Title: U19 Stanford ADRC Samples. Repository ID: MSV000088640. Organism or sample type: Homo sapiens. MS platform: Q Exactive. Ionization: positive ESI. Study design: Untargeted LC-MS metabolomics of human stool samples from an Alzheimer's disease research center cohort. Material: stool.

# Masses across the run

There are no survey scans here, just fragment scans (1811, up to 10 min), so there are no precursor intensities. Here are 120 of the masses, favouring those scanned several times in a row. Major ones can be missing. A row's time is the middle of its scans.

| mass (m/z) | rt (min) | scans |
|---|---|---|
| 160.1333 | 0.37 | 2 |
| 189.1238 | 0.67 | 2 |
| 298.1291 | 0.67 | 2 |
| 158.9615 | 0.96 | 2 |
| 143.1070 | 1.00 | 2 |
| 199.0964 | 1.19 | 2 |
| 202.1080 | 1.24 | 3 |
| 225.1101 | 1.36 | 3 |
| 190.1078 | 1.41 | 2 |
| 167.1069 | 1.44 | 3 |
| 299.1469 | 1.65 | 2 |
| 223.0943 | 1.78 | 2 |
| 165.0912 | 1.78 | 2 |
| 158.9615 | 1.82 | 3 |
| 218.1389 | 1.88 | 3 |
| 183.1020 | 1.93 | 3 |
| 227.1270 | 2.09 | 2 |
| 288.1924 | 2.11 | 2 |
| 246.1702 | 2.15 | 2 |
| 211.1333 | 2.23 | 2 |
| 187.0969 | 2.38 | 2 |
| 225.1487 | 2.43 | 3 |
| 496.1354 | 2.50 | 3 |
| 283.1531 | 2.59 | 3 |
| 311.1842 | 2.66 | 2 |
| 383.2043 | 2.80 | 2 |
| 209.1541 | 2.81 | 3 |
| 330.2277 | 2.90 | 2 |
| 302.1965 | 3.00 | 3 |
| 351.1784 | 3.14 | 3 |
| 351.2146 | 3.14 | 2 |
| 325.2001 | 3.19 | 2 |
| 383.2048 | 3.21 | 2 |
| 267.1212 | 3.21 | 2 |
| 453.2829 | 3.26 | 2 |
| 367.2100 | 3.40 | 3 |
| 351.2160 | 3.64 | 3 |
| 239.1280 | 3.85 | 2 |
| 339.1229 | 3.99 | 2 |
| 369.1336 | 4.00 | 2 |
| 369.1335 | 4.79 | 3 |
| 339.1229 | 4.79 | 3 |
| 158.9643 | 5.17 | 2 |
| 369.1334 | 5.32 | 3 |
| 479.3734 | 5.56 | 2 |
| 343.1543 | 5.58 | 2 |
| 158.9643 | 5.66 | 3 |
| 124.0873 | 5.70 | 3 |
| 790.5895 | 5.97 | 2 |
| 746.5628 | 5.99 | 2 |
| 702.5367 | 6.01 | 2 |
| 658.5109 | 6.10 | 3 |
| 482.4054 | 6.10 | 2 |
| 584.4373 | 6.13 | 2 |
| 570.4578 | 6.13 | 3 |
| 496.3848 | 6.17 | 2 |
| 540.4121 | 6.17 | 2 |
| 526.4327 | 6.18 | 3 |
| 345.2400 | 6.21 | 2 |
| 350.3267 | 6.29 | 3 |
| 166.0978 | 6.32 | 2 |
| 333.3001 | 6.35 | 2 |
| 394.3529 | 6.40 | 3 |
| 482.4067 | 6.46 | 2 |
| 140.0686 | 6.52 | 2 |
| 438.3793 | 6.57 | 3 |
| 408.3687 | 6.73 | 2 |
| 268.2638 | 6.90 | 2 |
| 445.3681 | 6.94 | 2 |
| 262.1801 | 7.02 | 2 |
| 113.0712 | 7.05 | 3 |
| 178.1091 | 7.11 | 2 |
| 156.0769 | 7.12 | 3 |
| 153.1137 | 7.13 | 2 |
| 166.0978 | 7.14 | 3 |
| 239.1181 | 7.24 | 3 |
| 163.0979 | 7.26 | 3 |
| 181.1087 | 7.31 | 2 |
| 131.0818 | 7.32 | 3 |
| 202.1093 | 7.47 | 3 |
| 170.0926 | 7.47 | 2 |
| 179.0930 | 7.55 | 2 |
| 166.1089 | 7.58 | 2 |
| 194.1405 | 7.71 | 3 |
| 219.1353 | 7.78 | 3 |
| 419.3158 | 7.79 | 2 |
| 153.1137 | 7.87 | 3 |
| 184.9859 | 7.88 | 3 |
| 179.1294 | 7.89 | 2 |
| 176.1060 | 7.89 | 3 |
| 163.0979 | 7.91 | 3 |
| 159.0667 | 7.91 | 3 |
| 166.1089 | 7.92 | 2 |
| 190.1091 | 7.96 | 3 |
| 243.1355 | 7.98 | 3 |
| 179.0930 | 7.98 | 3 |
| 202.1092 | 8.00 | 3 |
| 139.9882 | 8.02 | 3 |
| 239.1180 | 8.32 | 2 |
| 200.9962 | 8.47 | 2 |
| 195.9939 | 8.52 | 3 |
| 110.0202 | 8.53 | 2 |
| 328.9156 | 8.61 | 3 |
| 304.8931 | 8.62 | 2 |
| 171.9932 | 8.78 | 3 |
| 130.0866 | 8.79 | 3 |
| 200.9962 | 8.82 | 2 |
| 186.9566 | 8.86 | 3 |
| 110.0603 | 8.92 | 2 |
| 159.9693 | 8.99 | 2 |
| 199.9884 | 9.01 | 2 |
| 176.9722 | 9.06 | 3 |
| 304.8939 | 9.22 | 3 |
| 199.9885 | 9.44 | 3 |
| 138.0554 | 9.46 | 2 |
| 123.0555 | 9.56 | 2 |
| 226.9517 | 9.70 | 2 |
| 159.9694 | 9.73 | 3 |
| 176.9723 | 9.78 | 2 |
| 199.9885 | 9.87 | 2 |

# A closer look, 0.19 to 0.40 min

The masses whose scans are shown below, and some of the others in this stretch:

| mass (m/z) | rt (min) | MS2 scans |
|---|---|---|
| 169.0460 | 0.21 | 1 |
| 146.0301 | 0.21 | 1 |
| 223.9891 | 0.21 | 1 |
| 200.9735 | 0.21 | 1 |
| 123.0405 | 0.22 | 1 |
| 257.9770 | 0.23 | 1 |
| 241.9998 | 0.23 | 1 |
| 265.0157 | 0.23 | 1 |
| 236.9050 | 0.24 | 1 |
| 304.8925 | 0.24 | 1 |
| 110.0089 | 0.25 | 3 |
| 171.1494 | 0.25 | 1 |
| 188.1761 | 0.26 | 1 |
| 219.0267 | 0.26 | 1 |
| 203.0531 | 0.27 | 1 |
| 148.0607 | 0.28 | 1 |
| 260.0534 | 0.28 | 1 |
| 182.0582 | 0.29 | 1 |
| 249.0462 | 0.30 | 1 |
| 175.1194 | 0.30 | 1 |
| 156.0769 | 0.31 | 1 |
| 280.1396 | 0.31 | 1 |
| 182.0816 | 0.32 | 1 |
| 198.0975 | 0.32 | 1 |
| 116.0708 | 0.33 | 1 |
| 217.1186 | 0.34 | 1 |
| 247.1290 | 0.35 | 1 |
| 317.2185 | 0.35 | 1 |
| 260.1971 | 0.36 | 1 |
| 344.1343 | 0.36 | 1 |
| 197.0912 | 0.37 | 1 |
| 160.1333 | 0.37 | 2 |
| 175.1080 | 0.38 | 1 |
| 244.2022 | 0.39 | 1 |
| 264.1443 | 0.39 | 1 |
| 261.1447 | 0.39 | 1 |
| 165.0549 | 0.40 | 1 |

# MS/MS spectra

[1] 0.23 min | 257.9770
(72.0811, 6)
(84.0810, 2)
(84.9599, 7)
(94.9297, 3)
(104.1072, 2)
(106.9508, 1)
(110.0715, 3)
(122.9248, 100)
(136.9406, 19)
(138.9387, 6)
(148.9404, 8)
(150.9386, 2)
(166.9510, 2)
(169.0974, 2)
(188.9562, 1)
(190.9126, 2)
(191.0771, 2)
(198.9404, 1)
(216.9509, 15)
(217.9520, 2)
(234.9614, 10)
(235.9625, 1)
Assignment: Reads as inorganic or metal-containing ion.

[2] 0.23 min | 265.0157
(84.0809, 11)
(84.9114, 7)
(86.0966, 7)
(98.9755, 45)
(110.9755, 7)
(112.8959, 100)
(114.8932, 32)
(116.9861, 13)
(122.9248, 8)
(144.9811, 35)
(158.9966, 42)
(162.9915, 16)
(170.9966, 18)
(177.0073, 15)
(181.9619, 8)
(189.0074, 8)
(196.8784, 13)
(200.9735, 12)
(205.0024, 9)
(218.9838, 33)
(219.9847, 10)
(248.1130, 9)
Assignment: No annotation.

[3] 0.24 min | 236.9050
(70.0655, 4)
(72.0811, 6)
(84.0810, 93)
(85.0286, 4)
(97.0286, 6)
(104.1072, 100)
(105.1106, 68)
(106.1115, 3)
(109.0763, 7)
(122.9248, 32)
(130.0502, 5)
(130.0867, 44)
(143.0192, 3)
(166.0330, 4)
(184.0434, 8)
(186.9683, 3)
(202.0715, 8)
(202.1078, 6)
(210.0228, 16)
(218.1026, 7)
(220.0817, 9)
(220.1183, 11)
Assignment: Unknown.

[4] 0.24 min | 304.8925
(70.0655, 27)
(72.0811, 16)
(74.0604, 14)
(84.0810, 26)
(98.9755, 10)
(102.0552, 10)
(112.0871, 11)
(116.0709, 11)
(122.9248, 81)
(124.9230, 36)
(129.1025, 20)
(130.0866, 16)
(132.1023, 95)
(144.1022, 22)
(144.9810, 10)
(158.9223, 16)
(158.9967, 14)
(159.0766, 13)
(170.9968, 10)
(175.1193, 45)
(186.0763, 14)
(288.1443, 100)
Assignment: Reads as inorganic or metal-containing ion. A better scan would help confirm this.

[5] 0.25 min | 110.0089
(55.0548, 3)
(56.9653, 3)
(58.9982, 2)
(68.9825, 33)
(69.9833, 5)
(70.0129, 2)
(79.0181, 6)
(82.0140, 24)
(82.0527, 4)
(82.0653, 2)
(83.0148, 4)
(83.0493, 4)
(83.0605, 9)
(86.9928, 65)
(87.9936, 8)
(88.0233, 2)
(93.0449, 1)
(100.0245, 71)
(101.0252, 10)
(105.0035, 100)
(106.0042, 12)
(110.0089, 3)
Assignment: Probably not a sample metabolite as such: magnesium adduct ion, MgC3H4NO2+.

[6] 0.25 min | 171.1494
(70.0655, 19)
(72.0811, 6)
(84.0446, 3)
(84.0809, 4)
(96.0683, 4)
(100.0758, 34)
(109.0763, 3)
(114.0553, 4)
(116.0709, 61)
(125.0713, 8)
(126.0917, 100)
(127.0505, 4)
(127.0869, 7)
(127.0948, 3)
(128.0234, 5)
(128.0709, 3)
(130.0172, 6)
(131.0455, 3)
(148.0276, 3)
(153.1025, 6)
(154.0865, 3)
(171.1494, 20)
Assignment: Composition C9H19N2O+; not identified further.
Annotated peaks:
- 70.0655: C4H8N+
- 72.0811: C4H10N+
- 100.0758: C5H10NO+
- 126.0917: C7H12NO+
- 127.0869: C6H11N2O+
- 171.1494: precursor

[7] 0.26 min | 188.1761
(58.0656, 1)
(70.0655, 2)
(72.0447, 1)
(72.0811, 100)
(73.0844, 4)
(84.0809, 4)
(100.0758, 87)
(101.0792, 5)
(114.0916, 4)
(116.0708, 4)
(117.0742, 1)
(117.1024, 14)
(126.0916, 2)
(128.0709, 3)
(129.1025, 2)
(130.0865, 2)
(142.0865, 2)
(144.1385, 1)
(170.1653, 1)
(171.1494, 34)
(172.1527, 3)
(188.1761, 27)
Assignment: N1-Acetylspermidine, C9H21N3O, [M+H]+, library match (level 2). SMILES CC(=O)NCCCNCCCCN.
Annotated peaks:
- 58.0656: C3H8N+
- 70.0655: C4H8N+
- 72.0447: C3H6NO+
- 72.0811: C4H10N+ from *CCCCN
- 84.0809: C5H10N+
- 100.0758: C5H10NO+ from *CCCNC(C)=O
- 114.0916: C6H12NO+
- 117.1024: C5H13N2O+ from *NCCCNC(C)=O
- 129.1025: C6H13N2O+ from *CNCCCNC(C)=O
- 170.1653: C9H20N3+
- 171.1494: C9H19N2O+
- 188.1761: precursor

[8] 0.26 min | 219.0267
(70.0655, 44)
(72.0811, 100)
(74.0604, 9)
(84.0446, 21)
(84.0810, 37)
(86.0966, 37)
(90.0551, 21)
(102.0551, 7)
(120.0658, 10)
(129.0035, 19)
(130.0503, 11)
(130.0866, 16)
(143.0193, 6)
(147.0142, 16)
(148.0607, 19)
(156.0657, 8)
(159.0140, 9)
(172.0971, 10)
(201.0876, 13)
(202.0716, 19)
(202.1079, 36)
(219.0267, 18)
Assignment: Small ions: 130.0503 C5H8NO3+, 102.0551 C4H8NO2+, 90.0551 C3H8NO2+, 84.0446 C4H6NO+, 74.0604 C3H8NO+, 70.0655 C4H8N+. Often a marker: 84.0446 (glutamate or glutamine fragment), 70.0655 (proline immonium); isomers are possible.

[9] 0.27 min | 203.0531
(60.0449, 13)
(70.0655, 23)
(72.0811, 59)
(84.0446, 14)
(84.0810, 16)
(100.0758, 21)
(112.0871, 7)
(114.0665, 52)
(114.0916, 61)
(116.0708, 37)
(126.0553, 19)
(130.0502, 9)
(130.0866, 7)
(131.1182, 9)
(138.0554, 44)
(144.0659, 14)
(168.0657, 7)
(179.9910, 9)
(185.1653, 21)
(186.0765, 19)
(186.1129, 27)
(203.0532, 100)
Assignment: Small ions: 138.0554 C7H8NO2+, 130.0502 C5H8NO3+, 126.0553 C6H8NO2+, 84.0446 C4H6NO+, 60.0449 C2H6NO+. Often a marker: 84.0446 (glutamate or glutamine fragment); isomers are possible.

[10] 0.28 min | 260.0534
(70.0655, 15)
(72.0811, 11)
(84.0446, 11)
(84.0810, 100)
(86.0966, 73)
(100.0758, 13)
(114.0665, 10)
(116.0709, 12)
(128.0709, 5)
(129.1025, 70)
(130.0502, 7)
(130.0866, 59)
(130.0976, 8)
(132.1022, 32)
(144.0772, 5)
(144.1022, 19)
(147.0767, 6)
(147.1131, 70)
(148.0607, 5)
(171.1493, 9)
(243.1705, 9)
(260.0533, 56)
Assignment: Tentative composition C6H15NO8P+. A better scan would help confirm this.
Annotated peaks:
- 70.0655: C4H8N+
- 72.0811: C4H10N+
- 84.0446: C4H6NO+
- 84.0810: C5H10N+
- 86.0966: C5H12N+
- 100.0758: C5H10NO+
- 116.0709: C5H10NO2+
- 128.0709: C6H10NO2+
- 130.0502: C5H8NO3+
- 130.0866: C6H12NO2+
- 148.0607: C5H10NO4+
- 260.0533: precursor

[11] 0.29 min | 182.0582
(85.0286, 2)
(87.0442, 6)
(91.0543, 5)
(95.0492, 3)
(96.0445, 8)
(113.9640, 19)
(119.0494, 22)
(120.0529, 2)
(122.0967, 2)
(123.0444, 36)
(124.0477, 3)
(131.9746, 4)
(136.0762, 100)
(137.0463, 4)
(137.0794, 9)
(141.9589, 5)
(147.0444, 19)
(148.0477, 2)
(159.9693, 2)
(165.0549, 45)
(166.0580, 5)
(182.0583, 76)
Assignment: Small ions: 123.0444 C7H7O2+, 91.0543 C7H7+, 87.0442 C4H7O2+.

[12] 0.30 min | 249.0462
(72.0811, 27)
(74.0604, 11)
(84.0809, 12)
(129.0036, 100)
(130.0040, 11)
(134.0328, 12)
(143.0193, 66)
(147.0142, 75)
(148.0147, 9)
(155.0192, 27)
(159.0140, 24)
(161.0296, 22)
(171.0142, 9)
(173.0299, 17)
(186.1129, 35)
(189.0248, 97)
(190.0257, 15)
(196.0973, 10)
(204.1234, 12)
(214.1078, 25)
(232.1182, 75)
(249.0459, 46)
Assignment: Losses from the precursor: C2H4O2 to 189.0248.

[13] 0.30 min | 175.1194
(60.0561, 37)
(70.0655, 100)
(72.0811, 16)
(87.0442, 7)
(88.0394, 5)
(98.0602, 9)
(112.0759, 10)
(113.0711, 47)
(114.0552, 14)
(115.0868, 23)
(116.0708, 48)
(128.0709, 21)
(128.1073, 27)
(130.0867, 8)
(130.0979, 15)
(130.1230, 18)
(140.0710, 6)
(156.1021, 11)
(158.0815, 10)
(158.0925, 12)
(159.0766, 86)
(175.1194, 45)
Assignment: [M+H]+ of C6H14N4O2, probably Arginine, NC(N)=NCCCC(N)C(=O)O.
Annotated peaks:
- 70.0655: C4H8N+
- 72.0811: C4H10N+
- 87.0442: C4H7O2+
- 88.0394: C3H6NO2+
- 98.0602: C5H8NO+
- 113.0711: C5H9N2O+
- 114.0552: C5H8NO2+
- 115.0868: C5H11N2O+
- 116.0708: C5H10NO2+ from *CCCC(N)C(=O)O
- 130.0979: C5H12N3O+
- 158.0925: C6H12N3O2+
- 175.1194: precursor
Candidates for C6H14N4O2 [M+H]+, with the chance of each:
- Arginine, NC(N)=NCCCC(N)C(=O)O 89%
- not listed 11%

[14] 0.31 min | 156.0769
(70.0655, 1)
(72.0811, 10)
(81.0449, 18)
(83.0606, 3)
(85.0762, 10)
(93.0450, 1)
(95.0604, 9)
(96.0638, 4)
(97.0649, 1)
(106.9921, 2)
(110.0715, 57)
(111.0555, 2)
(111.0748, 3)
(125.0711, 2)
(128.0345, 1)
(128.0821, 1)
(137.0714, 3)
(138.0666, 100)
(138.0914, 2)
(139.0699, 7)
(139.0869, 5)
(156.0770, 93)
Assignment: Tentatively histidine, NC(Cc1c[nH]cn1)C(=O)O (C6H9N3O2, [M+H]+).
Annotated peaks:
- 72.0811: C4H10N+
- 81.0449: C4H5N2+
- 85.0762: C4H9N2+
- 95.0604: C5H7N2+
- 110.0715: C5H8N3+
- 138.0666: C6H8N3O+
- 156.0770: precursor
Candidates for C6H9N3O2 [M+H]+, with the chance of each:
- histidine, NC(Cc1c[nH]cn1)C(=O)O 66%
- not listed 34%

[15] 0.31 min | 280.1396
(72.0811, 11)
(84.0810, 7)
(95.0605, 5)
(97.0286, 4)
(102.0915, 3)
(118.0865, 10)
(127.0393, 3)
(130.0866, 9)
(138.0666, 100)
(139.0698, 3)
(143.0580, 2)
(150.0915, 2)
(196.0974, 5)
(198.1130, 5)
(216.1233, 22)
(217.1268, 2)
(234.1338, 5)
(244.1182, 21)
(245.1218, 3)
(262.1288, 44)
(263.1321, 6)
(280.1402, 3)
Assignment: C11H22NO7+; most likely C11H21NO7 as [M+H]+. No structure assigned.

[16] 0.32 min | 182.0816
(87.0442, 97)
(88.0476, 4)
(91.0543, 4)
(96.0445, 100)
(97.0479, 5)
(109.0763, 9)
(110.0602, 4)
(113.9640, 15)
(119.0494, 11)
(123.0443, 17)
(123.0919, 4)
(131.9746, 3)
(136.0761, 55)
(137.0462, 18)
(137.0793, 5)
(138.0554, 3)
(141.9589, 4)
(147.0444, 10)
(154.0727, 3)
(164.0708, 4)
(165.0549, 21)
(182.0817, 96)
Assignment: Composition C9H12NO3+; not identified further.
Annotated peaks:
- 87.0442: C4H7O2+
- 96.0445: C5H6NO+
- 110.0602: C6H8NO+
- 119.0494: C8H7O+
- 123.0443: C7H7O2+
- 136.0761: C8H10NO+
- 147.0444: C9H7O2+
- 165.0549: C9H9O3+
- 182.0817: precursor

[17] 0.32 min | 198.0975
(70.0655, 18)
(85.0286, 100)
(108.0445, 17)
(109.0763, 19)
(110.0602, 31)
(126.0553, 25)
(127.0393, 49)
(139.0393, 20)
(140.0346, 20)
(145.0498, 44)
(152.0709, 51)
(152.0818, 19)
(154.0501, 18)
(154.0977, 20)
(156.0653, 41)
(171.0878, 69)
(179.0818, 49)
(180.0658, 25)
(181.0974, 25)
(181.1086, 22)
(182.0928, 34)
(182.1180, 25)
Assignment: Tentative composition C6H16NO6+.

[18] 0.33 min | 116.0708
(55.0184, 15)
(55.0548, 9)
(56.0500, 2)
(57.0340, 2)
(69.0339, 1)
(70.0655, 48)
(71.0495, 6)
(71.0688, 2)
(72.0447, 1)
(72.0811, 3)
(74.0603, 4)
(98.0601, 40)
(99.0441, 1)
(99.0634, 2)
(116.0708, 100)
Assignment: Level 3: related to the [M+H]+ ion of 5-aminolevulinic acid, NCC(=O)CCC(=O)O, with -O (-15.9949 Da). That gives C5H9NO2 ([M+H]+). Treat the relationship as a lead only.
Annotated peaks:
- 55.0184: C3H3O+
- 55.0548: C4H7+
- 56.0500: C3H6N+
- 57.0340: C3H5O+
- 69.0339: C4H5O+
- 70.0655: C4H8N+
- 71.0495: C4H7O+
- 72.0447: C3H6NO+
- 98.0601: C5H8NO+
- 116.0708: precursor

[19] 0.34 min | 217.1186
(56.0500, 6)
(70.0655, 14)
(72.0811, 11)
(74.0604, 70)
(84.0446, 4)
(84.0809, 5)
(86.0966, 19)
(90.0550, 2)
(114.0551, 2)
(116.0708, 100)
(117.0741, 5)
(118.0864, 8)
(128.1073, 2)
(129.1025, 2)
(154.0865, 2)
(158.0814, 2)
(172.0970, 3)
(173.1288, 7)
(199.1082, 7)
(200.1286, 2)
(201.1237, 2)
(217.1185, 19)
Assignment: Level 2: H-thr-pro-oh | C9H16N2O4 | [M+H]+ | CC(O)C(N)C(=O)N1CCCC1C(=O)O Stereochemistry is not determined.
Annotated peaks:
- 56.0500: C3H6N+
- 70.0655: C4H8N+ pyrrolinium (proline/pyrrolidine immonium)
- 72.0811: C4H10N+
- 74.0604: C3H8NO+
- 84.0446: C4H6NO+
- 84.0809: C5H10N+
- 86.0966: C5H12N+
- 90.0550: C3H8NO2+
- 114.0551: C5H8NO2+ from *N1CCCC1C(=O)O
- 116.0708: C5H10NO2+ from *N1CCCC1C(=O)O
- 129.1025: C6H13N2O+
- 154.0865: C8H12NO2+
- 158.0814: C7H12NO3+
- 172.0970: C8H14NO3+
- 199.1082: C9H15N2O3+
- 217.1185: precursor

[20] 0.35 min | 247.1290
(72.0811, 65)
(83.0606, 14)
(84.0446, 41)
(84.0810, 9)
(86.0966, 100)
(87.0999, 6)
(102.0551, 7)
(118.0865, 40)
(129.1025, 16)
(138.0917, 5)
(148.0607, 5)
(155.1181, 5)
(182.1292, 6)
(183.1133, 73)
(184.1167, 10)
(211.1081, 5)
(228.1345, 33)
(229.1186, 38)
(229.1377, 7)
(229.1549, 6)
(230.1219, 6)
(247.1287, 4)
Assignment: C10H19N2O5+; most likely C10H18N2O5 as [M+H]+. No structure assigned.
Annotated peaks:
- 72.0811: C4H10N+
- 83.0606: C4H7N2+
- 84.0446: C4H6NO+
- 84.0810: C5H10N+
- 86.0966: C5H12N+
- 102.0551: C4H8NO2+
- 118.0865: C5H12NO2+
- 129.1025: C6H13N2O+
- 138.0917: C8H12NO+
- 148.0607: C5H10NO4+
- 155.1181: C8H15N2O+
- 183.1133: C9H15N2O2+
- 211.1081: C10H15N2O3+
- 229.1186: C10H17N2O4+
- 247.1287: precursor
Candidates for C10H18N2O5 [M+H]+, with the chance of each:
- Ile-Asp, CCC(C)C(N)C(=O)NC(CC(=O)O)C(=O)O 13%
- Leu-Asp, CC(C)CC(N)C(=O)NC(CC(=O)O)C(=O)O 11%
- Asp-Ile, CCC(C)C(NC(=O)C(N)CC(=O)O)C(=O)O 7%
- not listed 69%

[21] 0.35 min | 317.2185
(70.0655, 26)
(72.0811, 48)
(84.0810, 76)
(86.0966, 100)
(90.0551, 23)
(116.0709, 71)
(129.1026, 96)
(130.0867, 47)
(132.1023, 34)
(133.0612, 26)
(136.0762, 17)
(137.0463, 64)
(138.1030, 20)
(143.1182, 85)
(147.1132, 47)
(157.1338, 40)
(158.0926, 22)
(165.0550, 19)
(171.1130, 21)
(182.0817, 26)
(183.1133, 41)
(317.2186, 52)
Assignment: C14H29N4O4+; most likely C14H28N4O4 as [M+H]+. No structure assigned.
Annotated peaks:
- 70.0655: C4H8N+
- 72.0811: C4H10N+
- 84.0810: C5H10N+
- 86.0966: C5H12N+
- 90.0551: C3H8NO2+
- 116.0709: C5H10NO2+
- 129.1026: C6H13N2O+
- 130.0867: C6H12NO2+
- 132.1023: C6H14NO2+
- 133.0612: C4H9N2O3+
- 136.0762: C8H10NO+
- 137.0463: C5H5N4O+
- 138.1030: C7H12N3+
- 143.1182: C7H15N2O+
- 147.1132: C6H15N2O2+
- 157.1338: C8H17N2O+
- 158.0926: C6H12N3O2+
- 165.0550: C9H9O3+
- 171.1130: C8H15N2O2+
- 183.1133: C9H15N2O2+
- 317.2186: precursor

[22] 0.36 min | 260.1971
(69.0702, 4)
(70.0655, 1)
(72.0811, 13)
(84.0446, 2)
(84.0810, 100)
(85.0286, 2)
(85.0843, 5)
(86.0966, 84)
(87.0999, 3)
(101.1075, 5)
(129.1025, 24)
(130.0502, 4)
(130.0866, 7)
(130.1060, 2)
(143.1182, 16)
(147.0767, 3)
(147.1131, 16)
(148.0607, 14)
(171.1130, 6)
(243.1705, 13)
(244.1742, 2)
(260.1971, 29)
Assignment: C12H26N3O3+; most likely C12H25N3O3 as [M+H]+. No structure assigned.
Annotated peaks:
- 69.0702: C5H9+
- 72.0811: C4H10N+
- 84.0810: C5H10N+
- 86.0966: C5H12N+
- 101.1075: C5H13N2+
- 129.1025: C6H13N2O+
- 130.0502: C5H8NO3+
- 130.0866: C6H12NO2+
- 143.1182: C7H15N2O+
- 147.1131: C6H15N2O2+
- 171.1130: C8H15N2O2+
- 243.1705: C12H23N2O3+
- 260.1971: precursor
Candidates for C12H25N3O3 [M+H]+, with the chance of each:
- isoleucyl-lysine, CCC(C)C(N)C(=O)NC(CCCCN)C(=O)O 17%
- leucyllysine, CC(C)CC(N)C(=O)NC(CCCCN)C(=O)O 10%
- H-Lys-Leu-OH, CC(C)CC(NC(=O)C(N)CCCCN)C(=O)O 4%
- Lysyl-Isoleucine, CCC(C)C(NC(=O)C(N)CCCCN)C(=O)O 4%
- not listed 65%

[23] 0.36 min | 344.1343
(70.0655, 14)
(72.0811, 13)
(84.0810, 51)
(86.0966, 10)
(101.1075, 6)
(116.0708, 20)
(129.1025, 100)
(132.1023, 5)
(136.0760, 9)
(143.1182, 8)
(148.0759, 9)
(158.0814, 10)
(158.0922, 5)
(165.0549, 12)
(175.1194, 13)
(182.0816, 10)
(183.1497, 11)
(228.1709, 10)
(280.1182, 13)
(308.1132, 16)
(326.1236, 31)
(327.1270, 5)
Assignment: Composition C15H22NO8+; not identified further. Likely class: Carboxylic acids and derivatives.
Annotated peaks:
- 70.0655: C4H8N+
- 72.0811: C4H10N+
- 84.0810: C5H10N+
- 86.0966: C5H12N+
- 116.0708: C5H10NO2+
- 132.1023: C6H14NO2+
- 136.0760: C8H10NO+
- 148.0759: C9H10NO+
- 158.0814: C7H12NO3+
- 165.0549: C9H9O3+
- 182.0816: C9H12NO3+
- 280.1182: C14H18NO5+
- 308.1132: C15H18NO6+
- 326.1236: C15H20NO7+

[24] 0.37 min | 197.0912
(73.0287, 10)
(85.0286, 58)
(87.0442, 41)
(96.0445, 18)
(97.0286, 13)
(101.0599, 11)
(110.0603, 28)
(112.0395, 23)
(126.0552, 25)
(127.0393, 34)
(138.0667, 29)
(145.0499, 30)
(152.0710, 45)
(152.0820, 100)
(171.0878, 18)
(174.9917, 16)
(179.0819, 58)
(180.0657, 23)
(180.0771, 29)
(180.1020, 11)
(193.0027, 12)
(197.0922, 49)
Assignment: Losses from the precursor: NH3 to 180.0657, H2O to 179.0819, CH3NO to 152.0710. Small ions: 152.0820 C7H10N3O+, 152.0710 C8H10NO2+, 138.0667 C6H8N3O+, 127.0393 C6H7O3+, 126.0552 C6H8NO2+, 112.0395 C5H6NO2+, 110.0603 C6H8NO+, 101.0599 C5H9O2+, 97.0286 C5H5O2+, 96.0445 C5H6NO+, 87.0442 C4H7O2+, 85.0286 C4H5O2+, 73.0287 C3H5O2+.

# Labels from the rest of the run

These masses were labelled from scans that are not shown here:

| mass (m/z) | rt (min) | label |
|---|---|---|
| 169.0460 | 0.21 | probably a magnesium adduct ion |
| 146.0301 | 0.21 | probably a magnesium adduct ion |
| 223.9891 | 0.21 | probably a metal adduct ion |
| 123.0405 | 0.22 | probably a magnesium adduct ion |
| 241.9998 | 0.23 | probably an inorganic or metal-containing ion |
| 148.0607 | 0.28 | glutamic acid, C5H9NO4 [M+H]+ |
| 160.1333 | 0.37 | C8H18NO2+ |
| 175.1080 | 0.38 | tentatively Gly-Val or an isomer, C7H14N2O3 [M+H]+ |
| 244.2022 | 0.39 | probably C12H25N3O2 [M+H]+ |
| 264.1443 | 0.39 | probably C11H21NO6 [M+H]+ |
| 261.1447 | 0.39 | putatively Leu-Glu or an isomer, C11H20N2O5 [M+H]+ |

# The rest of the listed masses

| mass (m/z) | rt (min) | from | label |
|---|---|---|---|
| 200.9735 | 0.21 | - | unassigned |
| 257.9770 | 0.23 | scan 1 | probably an inorganic or metal-containing ion |
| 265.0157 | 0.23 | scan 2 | unassigned |
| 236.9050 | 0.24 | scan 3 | unassigned |
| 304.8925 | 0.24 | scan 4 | probably an inorganic or metal-containing ion |
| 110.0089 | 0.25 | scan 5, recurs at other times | probably a magnesium adduct ion (perhaps background, or a peak's tail) |
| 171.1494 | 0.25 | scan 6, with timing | probably [M+H-NH3]+ of the molecule that gives 188.1761 (putatively N1-Acetylspermidine) |
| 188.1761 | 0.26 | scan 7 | putatively N1-Acetylspermidine, C9H21N3O [M+H]+ |
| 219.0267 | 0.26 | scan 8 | unassigned |
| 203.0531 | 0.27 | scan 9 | unassigned |
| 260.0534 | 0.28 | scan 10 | tentatively C6H15NO8P+ |
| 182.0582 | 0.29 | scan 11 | unassigned |
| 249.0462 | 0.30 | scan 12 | unassigned |
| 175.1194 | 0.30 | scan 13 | likely Arginine, C6H14N4O2 [M+H]+ |
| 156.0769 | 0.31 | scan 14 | tentatively histidine, C6H9N3O2 [M+H]+ |
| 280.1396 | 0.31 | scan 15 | probably C11H21NO7 [M+H]+ |
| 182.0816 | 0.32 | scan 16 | C9H12NO3+ |
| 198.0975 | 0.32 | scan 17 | tentatively C6H16NO6+ |
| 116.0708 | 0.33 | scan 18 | probably C5H9NO2 [M+H]+ |
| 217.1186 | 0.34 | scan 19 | putatively H-thr-pro-oh, C9H16N2O4 [M+H]+ |
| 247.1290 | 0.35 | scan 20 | probably C10H18N2O5 [M+H]+ |
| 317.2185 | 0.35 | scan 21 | probably C14H28N4O4 [M+H]+ |
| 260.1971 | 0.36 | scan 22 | probably C12H25N3O3 [M+H]+ |
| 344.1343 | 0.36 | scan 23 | C15H22NO8+ |
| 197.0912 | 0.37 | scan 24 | unassigned |
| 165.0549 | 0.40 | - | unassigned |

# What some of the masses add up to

- At 0.26 min, 2 masses probably come from one molecule, putatively N1-Acetylspermidine (C9H21N3O): 188.1761 [M+H]+ and 171.1494 [M+H-NH3]+.